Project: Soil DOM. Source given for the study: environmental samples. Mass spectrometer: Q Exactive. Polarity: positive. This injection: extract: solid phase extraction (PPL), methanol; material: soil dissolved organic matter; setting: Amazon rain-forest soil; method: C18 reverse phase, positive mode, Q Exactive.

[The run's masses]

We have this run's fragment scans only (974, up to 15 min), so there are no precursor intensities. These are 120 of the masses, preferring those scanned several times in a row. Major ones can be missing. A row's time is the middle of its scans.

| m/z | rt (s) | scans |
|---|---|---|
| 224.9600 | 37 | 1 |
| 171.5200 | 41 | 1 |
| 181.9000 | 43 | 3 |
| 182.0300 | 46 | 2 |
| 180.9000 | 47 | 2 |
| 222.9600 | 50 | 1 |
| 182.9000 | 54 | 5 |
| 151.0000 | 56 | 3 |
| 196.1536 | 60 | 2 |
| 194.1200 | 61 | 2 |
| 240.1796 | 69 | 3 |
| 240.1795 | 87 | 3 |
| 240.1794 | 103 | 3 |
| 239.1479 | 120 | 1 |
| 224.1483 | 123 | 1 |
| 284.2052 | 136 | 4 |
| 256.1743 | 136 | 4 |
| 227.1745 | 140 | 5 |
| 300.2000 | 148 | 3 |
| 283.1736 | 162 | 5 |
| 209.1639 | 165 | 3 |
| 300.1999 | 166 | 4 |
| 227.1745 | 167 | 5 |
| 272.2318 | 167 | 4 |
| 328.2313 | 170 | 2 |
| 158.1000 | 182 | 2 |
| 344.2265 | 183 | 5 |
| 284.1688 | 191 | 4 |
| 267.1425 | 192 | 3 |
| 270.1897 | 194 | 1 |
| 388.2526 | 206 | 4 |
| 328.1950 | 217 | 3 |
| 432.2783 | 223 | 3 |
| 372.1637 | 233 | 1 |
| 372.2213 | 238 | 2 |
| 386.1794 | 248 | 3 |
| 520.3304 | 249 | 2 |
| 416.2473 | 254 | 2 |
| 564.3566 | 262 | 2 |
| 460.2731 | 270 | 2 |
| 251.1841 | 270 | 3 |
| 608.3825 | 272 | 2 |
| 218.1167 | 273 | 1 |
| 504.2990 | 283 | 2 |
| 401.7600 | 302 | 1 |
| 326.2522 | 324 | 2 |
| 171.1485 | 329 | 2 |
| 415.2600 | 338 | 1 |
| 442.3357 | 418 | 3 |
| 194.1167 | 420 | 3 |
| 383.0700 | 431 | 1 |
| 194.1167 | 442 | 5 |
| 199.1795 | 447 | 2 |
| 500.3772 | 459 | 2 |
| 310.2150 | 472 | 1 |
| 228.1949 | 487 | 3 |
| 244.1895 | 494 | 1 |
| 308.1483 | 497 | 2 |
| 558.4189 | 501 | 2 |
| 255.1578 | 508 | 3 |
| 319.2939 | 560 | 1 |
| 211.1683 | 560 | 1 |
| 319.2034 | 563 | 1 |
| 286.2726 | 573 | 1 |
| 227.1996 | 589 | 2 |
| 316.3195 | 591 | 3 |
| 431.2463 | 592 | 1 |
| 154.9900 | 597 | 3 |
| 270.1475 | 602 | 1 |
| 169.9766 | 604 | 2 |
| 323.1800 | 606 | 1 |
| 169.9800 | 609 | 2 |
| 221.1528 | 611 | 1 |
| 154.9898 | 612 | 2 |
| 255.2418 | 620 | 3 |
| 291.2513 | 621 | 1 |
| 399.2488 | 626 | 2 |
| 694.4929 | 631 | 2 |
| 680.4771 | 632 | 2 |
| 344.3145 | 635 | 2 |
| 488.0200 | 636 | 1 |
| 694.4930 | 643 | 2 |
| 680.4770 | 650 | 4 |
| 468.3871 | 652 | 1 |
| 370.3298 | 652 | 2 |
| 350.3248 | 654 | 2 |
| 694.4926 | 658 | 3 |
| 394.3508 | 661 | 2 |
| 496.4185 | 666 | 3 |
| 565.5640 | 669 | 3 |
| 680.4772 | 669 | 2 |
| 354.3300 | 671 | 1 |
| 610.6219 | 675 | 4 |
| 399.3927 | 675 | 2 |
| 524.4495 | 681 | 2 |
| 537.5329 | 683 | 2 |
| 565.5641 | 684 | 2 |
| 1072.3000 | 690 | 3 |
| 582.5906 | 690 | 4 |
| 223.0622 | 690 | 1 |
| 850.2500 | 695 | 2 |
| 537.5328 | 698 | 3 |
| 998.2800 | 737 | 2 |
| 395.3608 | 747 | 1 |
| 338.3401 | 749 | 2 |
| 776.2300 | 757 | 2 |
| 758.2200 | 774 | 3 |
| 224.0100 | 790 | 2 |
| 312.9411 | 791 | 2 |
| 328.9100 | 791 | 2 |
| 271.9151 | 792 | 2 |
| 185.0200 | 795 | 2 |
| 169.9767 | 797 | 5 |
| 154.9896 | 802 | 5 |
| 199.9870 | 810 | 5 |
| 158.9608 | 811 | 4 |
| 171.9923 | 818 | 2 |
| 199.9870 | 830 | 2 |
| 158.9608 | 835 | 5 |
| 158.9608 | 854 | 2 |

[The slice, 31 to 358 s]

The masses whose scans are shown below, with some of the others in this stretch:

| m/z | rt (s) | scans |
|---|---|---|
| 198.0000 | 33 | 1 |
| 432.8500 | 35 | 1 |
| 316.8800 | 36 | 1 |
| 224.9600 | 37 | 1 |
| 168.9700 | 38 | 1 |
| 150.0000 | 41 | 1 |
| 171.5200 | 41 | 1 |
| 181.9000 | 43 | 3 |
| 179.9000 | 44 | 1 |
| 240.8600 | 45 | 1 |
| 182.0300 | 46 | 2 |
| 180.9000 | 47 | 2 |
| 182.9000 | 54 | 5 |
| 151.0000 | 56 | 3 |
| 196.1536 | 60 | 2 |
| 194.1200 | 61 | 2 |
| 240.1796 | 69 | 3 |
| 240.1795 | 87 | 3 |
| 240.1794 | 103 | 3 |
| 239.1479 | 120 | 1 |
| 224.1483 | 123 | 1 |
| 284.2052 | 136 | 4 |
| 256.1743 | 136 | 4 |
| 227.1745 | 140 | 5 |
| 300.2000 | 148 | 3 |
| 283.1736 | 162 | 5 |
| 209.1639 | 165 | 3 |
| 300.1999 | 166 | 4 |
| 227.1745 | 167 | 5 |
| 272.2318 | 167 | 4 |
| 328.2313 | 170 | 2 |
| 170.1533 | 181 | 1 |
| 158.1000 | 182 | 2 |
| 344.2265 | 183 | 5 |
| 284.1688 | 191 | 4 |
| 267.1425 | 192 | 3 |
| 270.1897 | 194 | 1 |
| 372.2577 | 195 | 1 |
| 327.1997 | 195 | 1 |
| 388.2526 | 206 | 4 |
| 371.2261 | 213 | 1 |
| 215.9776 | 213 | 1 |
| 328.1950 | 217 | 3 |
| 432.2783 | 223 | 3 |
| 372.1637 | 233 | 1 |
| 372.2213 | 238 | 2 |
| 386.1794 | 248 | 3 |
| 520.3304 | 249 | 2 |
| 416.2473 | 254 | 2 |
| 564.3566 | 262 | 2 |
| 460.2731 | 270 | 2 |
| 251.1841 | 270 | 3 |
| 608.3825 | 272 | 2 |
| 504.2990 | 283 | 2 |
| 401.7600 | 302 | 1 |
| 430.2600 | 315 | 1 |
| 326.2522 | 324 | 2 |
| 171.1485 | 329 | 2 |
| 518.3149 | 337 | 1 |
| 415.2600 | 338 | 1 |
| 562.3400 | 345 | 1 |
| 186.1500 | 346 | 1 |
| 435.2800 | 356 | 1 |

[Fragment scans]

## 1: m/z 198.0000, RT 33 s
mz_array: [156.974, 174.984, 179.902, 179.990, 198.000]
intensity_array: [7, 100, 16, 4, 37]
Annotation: Likely inorganic or metal-containing ion.

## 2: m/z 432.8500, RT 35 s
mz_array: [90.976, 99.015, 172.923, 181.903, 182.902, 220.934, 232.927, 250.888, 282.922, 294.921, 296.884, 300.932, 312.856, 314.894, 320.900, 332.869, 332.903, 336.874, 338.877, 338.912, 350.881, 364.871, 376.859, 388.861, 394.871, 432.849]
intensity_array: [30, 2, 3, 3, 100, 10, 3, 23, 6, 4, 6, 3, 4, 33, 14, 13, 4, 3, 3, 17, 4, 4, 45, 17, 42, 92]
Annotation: Likely inorganic or metal-containing ion.

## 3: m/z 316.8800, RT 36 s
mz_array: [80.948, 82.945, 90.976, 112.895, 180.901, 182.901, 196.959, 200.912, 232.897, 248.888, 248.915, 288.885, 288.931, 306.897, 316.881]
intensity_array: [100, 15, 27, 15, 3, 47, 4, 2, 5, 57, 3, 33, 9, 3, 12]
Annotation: Likely inorganic or metal-containing ion.

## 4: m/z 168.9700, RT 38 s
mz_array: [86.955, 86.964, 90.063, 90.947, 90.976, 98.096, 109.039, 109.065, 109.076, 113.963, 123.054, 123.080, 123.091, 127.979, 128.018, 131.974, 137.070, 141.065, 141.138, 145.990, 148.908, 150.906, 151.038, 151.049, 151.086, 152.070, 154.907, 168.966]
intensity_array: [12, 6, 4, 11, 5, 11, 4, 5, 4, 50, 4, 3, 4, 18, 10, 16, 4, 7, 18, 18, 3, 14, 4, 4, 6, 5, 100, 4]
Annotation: No formula scored well. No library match.

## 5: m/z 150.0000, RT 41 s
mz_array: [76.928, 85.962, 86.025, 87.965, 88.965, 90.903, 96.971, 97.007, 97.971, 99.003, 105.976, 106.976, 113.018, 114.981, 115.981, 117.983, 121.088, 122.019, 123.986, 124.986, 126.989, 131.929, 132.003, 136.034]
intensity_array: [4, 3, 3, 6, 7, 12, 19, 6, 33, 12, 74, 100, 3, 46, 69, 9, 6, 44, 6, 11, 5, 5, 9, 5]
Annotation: Likely inorganic or metal-containing ion.

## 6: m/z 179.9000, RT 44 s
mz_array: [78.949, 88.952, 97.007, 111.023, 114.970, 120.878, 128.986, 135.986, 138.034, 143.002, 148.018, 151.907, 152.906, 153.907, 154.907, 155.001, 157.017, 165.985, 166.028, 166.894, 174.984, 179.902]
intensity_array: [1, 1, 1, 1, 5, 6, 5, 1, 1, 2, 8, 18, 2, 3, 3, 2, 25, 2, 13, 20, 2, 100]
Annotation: Likely inorganic or metal-containing ion.

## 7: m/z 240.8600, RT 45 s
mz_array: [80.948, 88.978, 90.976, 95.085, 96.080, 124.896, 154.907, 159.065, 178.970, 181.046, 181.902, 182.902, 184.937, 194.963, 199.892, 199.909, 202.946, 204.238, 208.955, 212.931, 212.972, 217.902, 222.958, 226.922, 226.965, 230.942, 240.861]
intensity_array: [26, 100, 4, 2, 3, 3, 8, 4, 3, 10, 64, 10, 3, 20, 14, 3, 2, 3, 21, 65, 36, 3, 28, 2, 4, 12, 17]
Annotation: Likely inorganic or metal-containing ion.

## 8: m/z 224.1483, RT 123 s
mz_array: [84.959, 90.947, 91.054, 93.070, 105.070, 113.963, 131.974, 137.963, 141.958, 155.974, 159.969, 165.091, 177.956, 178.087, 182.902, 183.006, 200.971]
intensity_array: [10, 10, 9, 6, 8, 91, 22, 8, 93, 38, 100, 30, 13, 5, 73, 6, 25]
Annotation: Small ions: 105.070 C8H9+. No formula scored well. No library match.

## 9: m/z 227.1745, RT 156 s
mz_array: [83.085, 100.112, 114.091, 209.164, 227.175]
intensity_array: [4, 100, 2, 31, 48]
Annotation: The ion is C12H23N2O2+.
Peak assignments: 83.085 C6H11+; 100.112 C6H14N+; 209.164 C12H21N2O+; 227.175 precursor

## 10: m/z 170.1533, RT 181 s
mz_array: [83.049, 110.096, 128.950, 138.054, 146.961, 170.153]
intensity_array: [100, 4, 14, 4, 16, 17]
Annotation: The ion is C10H20NO+.
Peak assignments: 83.049 C5H7O+; 170.153 precursor

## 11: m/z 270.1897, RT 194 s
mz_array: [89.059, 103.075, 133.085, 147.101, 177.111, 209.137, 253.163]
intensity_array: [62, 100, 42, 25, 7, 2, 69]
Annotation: [M+NH4]+ of C11H24O6: 2,5,8,11,14-Pentaoxahexadecan-16-ol, COCCOCCOCCOCCOCCO.
Possible structures for C11H24O6 [M+NH4]+ (probability): 2,5,8,11,14-Pentaoxahexadecan-16-ol, COCCOCCOCCOCCOCCO: 95%; not listed: 5%
Peak assignments: 89.059 C4H9O2+; 103.075 C5H11O2+ (*CCOCCOC); 133.085 C6H13O3+; 147.101 C7H15O3+ (*CCOCCOCCOC); 177.111 C8H17O4+; 253.163 C11H25O6+

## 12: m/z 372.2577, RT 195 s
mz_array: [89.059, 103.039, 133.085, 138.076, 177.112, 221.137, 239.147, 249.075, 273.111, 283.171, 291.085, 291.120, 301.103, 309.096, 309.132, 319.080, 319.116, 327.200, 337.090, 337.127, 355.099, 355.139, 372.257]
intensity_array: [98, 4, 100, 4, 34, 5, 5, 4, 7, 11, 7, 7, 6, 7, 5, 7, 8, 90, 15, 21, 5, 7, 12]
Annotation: Ion C16H38NO8+, likely [M+NH4]+ of C16H34O8; structure open.
Possible structures for C16H34O8 [M+NH4]+ (probability): CCOCCOCCOCCOCCOCCOCCOCCO: 20%; not listed: 80%
Peak assignments: 89.059 C4H9O2+; 103.039 C4H7O3+; 133.085 C6H13O3+; 177.112 C8H17O4+; 239.147 C10H23O6+; 327.200 C14H31O8+; 372.257 precursor

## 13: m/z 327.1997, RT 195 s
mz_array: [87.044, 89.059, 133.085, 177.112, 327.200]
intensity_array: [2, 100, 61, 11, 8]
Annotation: The ion is C14H31O8+.
Peak assignments: 89.059 C4H9O2+; 133.085 C6H13O3+; 177.112 C8H17O4+; 327.200 precursor

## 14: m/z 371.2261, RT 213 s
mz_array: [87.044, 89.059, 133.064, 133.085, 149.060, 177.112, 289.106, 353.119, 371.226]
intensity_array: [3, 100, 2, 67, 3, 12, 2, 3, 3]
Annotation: The ion is C16H35O9+.
Peak assignments: 89.059 C4H9O2+; 133.085 C6H13O3+; 177.112 C8H17O4+; 371.226 precursor

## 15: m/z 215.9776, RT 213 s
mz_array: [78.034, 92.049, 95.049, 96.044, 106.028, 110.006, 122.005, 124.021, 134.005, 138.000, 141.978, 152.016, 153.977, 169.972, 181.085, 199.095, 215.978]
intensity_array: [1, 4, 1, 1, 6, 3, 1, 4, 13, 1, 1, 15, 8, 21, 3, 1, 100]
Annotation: C7H5NO3S2, seen as [M+H]+. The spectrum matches 2-Benzothiazolesulfonic acid, O=S(=O)(O)c1nc2ccccc2s1 (MSI level 2).
Peak assignments: 78.034 C5H4N+; 92.049 C6H6N+; 96.044 C5H6NO+; 106.028 C6H4NO+; 110.006 C5H4NS+; 122.005 C6H4NS+; 124.021 C6H6NS+; 134.005 C7H4NS+ (*c1nc2ccccc2s1); 138.000 C6H4NOS+; 141.978 C5H4NS2+; 152.016 C7H6NOS+; 153.977 C6H4NS2+; 169.972 C6H4NOS2+; 215.978 precursor

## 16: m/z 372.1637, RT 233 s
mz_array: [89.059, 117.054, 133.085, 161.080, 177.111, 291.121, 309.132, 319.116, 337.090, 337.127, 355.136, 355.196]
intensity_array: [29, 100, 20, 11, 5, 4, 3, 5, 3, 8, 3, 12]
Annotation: Ion C17H26NO8+, likely [M+NH4]+ of C17H22O8; structure open.
Peak assignments: 89.059 C4H9O2+; 117.054 C5H9O3+; 133.085 C6H13O3+; 161.080 C7H13O4+; 177.111 C8H17O4+; 319.116 C17H19O6+; 337.127 C17H21O7+

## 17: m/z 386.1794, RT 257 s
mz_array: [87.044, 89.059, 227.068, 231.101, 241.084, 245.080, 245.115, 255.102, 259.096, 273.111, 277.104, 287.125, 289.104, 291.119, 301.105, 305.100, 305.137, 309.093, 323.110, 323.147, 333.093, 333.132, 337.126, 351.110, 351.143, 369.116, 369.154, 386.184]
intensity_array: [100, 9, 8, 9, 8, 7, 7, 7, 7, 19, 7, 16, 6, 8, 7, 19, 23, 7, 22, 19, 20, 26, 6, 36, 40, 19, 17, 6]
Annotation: Ion C18H28NO8+, likely [M+NH4]+ of C18H24O8; structure open.
Peak assignments: 87.044 C4H7O2+; 89.059 C4H9O2+; 241.084 C15H13O3+; 245.115 C15H17O3+; 259.096 C15H15O4+; 273.111 C16H17O4+; 287.125 C17H19O4+; 301.105 C17H17O5+; 305.100 C16H17O6+; 305.137 C17H21O5+; 323.110 C16H19O7+; 323.147 C17H23O6+; 333.132 C18H21O6+; 337.126 C17H21O7+; 351.143 C18H23O7+; 369.154 C18H25O8+; 386.184 precursor

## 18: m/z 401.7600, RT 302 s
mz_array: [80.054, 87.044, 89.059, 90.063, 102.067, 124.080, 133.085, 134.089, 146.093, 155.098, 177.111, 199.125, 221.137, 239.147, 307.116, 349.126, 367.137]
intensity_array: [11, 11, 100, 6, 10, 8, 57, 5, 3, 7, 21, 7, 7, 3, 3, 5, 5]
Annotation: Small ions: 133.085 C6H13O3+, 89.059 C4H9O2+, 87.044 C4H7O2+. Often a marker: 133.085 (polyethylene glycol unit), 89.059 (polyethylene glycol unit); isomers are possible. No formula scored well. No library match.

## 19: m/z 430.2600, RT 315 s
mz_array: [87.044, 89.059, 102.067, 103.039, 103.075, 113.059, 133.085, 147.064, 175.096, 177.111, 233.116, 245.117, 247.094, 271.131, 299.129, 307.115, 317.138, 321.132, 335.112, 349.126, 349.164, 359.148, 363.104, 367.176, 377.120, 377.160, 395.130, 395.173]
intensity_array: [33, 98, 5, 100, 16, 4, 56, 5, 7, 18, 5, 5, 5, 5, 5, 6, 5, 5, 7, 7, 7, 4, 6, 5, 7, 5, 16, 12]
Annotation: Ion C18H40NO10+, likely [M+NH4]+ of C18H36O10; structure open.
Possible structures for C18H36O10 [M+NH4]+ (probability): CCOC(=O)COCCOCCOCCOCCOCCOCCOCCO: 6%; COC(=O)CCOCCOCCOCCOCCOCCOCCOCCO: 6%; not listed: 88%
Peak assignments: 87.044 C4H7O2+; 89.059 C4H9O2+; 103.039 C4H7O3+; 103.075 C5H11O2+; 113.059 C6H9O2+; 133.085 C6H13O3+; 147.064 C6H11O4+; 175.096 C8H15O4+; 177.111 C8H17O4+; 233.116 C14H17O3+

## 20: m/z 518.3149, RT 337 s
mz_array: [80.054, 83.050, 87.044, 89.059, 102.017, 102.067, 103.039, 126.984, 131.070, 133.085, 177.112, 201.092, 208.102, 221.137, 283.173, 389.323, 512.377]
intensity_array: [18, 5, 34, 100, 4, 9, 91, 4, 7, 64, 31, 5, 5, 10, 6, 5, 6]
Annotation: Ion C22H48NO12+, likely [M+NH4]+ of C22H44O12; structure open.
Possible structures for C22H44O12 [M+NH4]+ (probability): CCOC(=O)COCCOCCOCCOCCOCCOCCOCCOCCOCCO (in silico): 20%; COC(=O)CCOCCOCCOCCOCCOCCOCCOCCOCCOCCO: 3%; not listed: 77%
Peak assignments: 83.050 C5H7O+; 87.044 C4H7O2+; 89.059 C4H9O2+; 103.039 C4H7O3+; 131.070 C6H11O3+; 133.085 C6H13O3+; 177.112 C8H17O4+; 221.137 C10H21O5+; 283.173 C12H27O7+

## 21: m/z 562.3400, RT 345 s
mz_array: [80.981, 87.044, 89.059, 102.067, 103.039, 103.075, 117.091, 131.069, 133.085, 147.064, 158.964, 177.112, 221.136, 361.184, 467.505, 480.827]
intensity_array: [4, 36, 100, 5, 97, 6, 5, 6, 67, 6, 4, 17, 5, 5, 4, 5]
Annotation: Ion C24H52NO13+, likely [M+NH4]+ of C24H48O13; structure open.
Possible structures for C24H48O13 [M+NH4]+ (probability): CCOC(=O)COCCOCCOCCOCCOCCOCCOCCOCCOCCOCCO (in silico): 19%; COC(=O)CCOCCOCCOCCOCCOCCOCCOCCOCCOCCOCCO: 3%; not listed: 78%
Peak assignments: 87.044 C4H7O2+; 89.059 C4H9O2+; 103.039 C4H7O3+; 103.075 C5H11O2+; 117.091 C6H13O2+; 131.069 C6H11O3+; 133.085 C6H13O3+; 147.064 C6H11O4+; 177.112 C8H17O4+

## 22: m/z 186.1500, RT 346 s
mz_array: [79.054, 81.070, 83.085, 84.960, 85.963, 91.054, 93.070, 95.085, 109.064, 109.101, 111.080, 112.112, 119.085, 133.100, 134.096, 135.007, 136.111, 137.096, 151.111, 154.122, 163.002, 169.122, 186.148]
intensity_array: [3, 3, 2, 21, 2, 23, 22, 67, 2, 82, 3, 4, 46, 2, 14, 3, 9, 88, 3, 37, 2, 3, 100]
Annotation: Small ions: 154.122 C9H16NO+, 109.101 C8H13+, 95.085 C7H11+. No formula scored well. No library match.

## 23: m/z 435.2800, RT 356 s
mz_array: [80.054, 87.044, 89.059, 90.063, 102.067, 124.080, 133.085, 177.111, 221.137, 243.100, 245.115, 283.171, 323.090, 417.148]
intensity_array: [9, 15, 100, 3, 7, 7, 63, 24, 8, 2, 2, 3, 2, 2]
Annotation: Small ions: 133.085 C6H13O3+, 89.059 C4H9O2+, 87.044 C4H7O2+. Often a marker: 133.085 (polyethylene glycol unit), 89.059 (polyethylene glycol unit); isomers are possible. No formula scored well. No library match.

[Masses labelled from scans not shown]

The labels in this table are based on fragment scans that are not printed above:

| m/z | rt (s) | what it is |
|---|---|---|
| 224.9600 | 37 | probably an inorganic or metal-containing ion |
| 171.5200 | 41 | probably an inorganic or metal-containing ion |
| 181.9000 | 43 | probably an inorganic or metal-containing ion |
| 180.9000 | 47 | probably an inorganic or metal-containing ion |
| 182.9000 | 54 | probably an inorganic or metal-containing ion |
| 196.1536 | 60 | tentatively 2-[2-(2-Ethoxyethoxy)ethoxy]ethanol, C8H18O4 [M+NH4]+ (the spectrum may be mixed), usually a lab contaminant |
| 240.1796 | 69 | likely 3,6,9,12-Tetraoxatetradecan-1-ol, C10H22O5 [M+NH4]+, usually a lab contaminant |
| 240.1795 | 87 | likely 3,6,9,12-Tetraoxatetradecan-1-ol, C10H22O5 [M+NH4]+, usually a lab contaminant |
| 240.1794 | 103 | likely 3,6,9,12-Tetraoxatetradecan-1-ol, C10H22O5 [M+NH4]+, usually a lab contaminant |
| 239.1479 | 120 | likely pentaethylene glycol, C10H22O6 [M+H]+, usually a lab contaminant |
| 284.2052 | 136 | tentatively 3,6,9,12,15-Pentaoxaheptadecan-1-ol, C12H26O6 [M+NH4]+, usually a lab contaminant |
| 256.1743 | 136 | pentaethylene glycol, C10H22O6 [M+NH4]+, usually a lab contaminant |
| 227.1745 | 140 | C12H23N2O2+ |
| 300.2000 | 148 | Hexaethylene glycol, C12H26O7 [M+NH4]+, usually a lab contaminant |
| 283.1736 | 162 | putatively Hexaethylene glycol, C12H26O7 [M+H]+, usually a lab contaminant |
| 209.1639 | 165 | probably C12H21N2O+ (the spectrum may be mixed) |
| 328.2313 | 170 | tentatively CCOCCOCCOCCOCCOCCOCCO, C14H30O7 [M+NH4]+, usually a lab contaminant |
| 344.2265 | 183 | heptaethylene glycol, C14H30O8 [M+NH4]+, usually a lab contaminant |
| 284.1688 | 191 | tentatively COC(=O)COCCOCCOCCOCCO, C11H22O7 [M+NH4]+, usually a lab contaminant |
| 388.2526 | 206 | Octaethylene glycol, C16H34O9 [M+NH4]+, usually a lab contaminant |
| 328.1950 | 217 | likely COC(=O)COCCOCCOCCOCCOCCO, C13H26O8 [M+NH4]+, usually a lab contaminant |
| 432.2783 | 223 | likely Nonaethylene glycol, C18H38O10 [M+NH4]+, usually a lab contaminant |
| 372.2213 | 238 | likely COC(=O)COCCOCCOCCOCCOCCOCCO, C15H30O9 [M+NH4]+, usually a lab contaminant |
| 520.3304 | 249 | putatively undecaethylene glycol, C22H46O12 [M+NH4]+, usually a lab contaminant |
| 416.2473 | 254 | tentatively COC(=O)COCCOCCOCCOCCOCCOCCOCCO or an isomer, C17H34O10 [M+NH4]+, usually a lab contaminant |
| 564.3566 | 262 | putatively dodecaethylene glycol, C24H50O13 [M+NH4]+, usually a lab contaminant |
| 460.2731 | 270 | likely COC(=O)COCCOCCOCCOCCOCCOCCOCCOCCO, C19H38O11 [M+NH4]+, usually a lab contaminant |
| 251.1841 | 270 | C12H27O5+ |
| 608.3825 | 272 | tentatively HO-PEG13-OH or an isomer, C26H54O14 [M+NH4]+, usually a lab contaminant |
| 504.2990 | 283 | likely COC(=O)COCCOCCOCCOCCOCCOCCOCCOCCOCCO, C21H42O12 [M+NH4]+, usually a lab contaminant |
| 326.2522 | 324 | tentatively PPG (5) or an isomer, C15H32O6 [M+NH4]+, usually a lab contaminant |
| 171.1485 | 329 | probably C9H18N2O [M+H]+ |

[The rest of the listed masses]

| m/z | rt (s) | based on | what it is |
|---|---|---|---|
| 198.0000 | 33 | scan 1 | probably an inorganic or metal-containing ion |
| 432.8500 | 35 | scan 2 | probably an inorganic or metal-containing ion |
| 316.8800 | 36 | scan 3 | probably an inorganic or metal-containing ion |
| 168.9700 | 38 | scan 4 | unassigned |
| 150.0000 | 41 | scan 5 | probably an inorganic or metal-containing ion |
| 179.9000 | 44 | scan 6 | probably an inorganic or metal-containing ion |
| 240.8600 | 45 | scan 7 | probably an inorganic or metal-containing ion |
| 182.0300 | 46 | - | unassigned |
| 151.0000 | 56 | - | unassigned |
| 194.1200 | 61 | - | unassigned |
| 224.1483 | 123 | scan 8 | unassigned |
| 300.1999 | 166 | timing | probably [M+NH4]+ of the molecule that gives 283.1736 (putatively Hexaethylene glycol), usually a lab contaminant |
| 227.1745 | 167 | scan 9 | C12H23N2O2+ |
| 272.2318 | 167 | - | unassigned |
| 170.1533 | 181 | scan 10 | C10H20NO+ |
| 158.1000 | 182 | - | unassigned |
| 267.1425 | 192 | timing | probably [M+H]+ of the molecule that gives 284.1688 (tentatively COC(=O)COCCOCCOCCOCCO), usually a lab contaminant |
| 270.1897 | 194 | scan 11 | 2,5,8,11,14-Pentaoxahexadecan-16-ol, C11H24O6 [M+NH4]+, usually a lab contaminant |
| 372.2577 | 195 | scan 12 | probably C16H34O8 [M+NH4]+ |
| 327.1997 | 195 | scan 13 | C14H31O8+ |
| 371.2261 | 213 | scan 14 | C16H35O9+ |
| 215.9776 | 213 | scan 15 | putatively 2-Benzothiazolesulfonic acid, C7H5NO3S2 [M+H]+, usually a lab contaminant |
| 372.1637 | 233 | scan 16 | probably C17H22O8 [M+NH4]+ |
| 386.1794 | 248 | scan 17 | probably C18H24O8 [M+NH4]+ |
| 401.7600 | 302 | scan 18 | unassigned |
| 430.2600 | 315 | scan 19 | probably C18H36O10 [M+NH4]+ |
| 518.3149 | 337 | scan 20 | probably C22H44O12 [M+NH4]+ |
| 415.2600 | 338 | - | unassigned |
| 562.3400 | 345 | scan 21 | probably C24H48O13 [M+NH4]+ |
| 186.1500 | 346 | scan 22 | unassigned |
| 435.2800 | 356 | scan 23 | unassigned |

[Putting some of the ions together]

- At 162 s, 2 masses probably come from one molecule, putatively Hexaethylene glycol (C12H26O7), usually a lab contaminant: 283.1736 [M+H]+ and 300.1999 [M+NH4]+.
- At 191 s, 2 masses probably come from one molecule, tentatively COC(=O)COCCOCCOCCOCCO (C11H22O7), usually a lab contaminant: 284.1688 [M+NH4]+ and 267.1425 [M+H]+.